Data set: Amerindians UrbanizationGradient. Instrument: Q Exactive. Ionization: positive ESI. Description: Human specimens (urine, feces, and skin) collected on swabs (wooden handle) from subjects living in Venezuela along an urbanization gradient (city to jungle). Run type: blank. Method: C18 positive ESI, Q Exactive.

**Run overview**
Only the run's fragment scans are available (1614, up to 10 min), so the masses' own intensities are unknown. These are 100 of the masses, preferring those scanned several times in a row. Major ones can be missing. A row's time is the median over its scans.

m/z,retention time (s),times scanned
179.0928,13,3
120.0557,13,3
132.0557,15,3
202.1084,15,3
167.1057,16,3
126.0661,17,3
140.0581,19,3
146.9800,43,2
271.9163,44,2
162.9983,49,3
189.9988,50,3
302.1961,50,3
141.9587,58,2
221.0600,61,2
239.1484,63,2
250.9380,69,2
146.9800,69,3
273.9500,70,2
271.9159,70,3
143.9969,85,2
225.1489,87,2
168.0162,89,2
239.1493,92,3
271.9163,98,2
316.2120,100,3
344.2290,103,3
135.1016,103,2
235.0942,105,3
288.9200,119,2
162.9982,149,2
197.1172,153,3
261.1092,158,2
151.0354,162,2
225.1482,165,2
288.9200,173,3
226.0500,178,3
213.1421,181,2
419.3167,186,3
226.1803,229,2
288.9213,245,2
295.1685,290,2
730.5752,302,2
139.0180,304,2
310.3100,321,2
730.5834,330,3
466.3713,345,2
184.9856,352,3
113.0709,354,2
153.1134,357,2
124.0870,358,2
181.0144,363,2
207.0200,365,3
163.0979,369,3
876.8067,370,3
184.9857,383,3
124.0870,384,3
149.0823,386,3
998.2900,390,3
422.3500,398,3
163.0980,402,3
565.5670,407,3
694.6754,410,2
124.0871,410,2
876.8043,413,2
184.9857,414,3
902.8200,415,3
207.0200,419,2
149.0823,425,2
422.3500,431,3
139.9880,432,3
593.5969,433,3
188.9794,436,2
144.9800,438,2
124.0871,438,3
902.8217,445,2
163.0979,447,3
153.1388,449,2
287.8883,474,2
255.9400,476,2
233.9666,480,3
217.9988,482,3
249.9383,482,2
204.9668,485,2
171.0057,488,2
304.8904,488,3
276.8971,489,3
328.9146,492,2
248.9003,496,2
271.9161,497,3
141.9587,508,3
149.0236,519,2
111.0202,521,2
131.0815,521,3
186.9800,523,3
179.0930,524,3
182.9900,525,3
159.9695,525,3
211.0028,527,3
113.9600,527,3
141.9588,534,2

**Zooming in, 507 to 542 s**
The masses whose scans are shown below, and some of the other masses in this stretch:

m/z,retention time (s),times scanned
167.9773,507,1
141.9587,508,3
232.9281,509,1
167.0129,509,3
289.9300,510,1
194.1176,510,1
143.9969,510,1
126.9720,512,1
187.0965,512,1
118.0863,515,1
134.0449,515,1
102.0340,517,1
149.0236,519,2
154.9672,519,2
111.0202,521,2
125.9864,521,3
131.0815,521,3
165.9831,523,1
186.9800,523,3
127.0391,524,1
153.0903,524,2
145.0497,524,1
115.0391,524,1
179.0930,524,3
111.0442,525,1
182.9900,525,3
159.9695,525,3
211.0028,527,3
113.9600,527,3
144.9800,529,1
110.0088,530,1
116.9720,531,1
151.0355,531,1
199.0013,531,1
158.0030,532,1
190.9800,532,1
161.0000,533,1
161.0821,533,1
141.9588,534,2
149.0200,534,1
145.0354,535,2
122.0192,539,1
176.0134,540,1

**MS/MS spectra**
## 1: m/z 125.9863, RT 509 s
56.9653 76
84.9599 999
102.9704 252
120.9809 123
Likely calcium adduct ion: CaC3H4NO2+. Estimated probability 0.65.

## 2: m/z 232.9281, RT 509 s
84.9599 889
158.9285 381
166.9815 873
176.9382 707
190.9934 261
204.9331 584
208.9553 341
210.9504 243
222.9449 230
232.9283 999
Reads as inorganic or metal-containing ion. Estimated probability 0.80.

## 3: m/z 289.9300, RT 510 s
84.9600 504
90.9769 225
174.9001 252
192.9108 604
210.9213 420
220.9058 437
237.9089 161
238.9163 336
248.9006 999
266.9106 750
Reads as inorganic or metal-containing ion. Estimated probability 0.80.

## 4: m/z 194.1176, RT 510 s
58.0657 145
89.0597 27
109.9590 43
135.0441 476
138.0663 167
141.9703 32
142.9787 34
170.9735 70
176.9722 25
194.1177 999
Ion formula C11H16NO2+; adduct and structure open. This scan alone may not settle the call. Estimated probability 0.97.
Peak assignments: 58.0657 C3H8N+; 135.0441 C8H7O2+ (C3H9N lost); 194.1177 C11H16NO2+ precursor
Structure candidates, most likely first: 0.05 4-[2-(methylamino)propyl]benzoic acid, CNC(C)Cc1ccc(C(=O)O)cc1 as [M+H]+; 0.05 3,4-Methylenedioxy-N-methylamphetamine (MDMA), CNC(C)Cc1ccc2c(c1)OCO2 as [M+H]+; 0.05 (4-carboxyphenyl)methyl-trimethylazanium, C[N+](C)(C)Cc1ccc(C(=O)O)cc1 as [M]+; 0.85 none of these

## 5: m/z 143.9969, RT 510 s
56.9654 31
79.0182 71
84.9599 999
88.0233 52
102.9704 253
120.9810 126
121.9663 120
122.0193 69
Reads as inorganic or metal-containing ion. Estimated probability 0.80.

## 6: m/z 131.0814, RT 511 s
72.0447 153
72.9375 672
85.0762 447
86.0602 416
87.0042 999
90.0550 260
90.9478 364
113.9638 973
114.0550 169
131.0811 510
Best ion formula, uncertain: C5H11N2O2+. This scan alone may not settle the call. Much of the strong signal is not assigned to this ion.

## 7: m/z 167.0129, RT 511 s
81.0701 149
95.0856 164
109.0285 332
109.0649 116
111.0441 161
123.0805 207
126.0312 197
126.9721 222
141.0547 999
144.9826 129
No confident match or formula.

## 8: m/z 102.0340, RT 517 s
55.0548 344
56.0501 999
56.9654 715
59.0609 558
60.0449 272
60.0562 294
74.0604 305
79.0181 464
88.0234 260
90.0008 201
No confident match or formula.

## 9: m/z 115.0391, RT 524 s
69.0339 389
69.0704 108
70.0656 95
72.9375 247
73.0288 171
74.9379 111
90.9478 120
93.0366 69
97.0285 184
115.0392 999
Mass differences fit H2O to 97.0285, C2H2O to 73.0288, CH2O2 to 69.0339. Small ions: 97.0285 C5H5O2+, 73.0288 C3H5O2+, 69.0339 C4H5O+.

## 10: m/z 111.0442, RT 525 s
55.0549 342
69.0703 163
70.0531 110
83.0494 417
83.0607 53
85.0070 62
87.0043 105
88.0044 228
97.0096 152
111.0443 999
Ion formula C6H7O2+; adduct and structure open.

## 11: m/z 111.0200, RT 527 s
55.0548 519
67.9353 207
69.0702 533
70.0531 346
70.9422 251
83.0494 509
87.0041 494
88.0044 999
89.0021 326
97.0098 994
Unassigned.

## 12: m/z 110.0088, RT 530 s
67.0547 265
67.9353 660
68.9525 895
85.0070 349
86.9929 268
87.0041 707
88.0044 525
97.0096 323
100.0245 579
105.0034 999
Likely magnesium adduct ion: MgC3H4NO2+. This scan alone may not settle the call. Estimated probability 0.94.

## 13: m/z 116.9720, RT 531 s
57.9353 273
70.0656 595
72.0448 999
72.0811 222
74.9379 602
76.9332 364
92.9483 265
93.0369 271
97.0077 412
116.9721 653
No confident match or formula.

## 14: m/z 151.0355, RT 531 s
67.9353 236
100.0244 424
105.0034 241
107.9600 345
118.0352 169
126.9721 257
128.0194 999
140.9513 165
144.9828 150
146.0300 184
Unassigned.

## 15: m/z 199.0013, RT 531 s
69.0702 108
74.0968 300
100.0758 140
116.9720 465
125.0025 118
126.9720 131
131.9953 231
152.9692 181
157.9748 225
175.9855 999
Reads as inorganic or metal-containing ion. Estimated probability 0.80.

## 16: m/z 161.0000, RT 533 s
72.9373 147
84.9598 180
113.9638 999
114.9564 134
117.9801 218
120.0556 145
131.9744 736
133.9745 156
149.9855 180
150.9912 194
Reads as inorganic or metal-containing ion. Estimated probability 0.65.

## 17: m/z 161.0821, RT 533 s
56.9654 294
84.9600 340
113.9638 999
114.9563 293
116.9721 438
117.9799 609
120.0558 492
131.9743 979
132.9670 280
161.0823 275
Best ion formula, uncertain: C8H9N4+. This spectrum alone may not be enough to confirm it. Much of the strong signal is not assigned to this ion.

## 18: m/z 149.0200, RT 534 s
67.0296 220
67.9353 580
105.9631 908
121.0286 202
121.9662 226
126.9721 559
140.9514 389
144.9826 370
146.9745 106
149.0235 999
Reads as inorganic or metal-containing ion. Estimated probability 0.80.

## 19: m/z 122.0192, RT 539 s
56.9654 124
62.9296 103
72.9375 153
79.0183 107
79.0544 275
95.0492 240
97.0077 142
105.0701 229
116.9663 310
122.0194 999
No confident match or formula.

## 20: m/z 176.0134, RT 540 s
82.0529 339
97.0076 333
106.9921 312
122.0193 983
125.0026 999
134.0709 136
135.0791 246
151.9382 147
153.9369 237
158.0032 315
Mass differences fit H2O to 158.0032.

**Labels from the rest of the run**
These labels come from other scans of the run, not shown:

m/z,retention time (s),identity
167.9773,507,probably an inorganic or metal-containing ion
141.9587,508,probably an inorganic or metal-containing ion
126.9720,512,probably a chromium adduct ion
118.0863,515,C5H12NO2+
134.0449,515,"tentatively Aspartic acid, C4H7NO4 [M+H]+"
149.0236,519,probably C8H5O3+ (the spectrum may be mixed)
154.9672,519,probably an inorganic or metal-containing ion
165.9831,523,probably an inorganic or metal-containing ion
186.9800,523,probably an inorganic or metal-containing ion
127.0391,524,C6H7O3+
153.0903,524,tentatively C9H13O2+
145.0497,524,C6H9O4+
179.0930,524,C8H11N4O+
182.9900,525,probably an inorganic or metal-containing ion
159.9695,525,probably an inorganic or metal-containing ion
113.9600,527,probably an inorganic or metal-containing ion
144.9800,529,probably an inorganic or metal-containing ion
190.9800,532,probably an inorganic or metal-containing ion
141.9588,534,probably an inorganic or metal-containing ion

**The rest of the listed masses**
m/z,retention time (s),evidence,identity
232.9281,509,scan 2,probably an inorganic or metal-containing ion
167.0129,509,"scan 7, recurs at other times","not assigned (perhaps background, or a peak's tail)"
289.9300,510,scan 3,probably an inorganic or metal-containing ion
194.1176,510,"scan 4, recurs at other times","probably C11H16NO2+ (perhaps background, or a peak's tail)"
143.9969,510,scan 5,probably an inorganic or metal-containing ion
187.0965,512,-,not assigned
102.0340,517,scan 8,not assigned
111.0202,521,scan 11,not assigned
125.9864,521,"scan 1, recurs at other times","probably a calcium adduct ion (perhaps background, or a peak's tail)"
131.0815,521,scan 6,tentatively C5H11N2O2+ (the spectrum may be mixed)
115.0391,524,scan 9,not assigned
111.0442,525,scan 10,probably C6H7O2+
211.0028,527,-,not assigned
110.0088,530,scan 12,probably a magnesium adduct ion
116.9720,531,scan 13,not assigned
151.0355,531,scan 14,not assigned
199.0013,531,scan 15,probably an inorganic or metal-containing ion
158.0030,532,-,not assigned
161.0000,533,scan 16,probably an inorganic or metal-containing ion
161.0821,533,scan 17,tentatively C8H9N4+ (the spectrum may be mixed)
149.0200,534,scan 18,probably an inorganic or metal-containing ion
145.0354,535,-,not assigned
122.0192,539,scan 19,not assigned
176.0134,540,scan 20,not assigned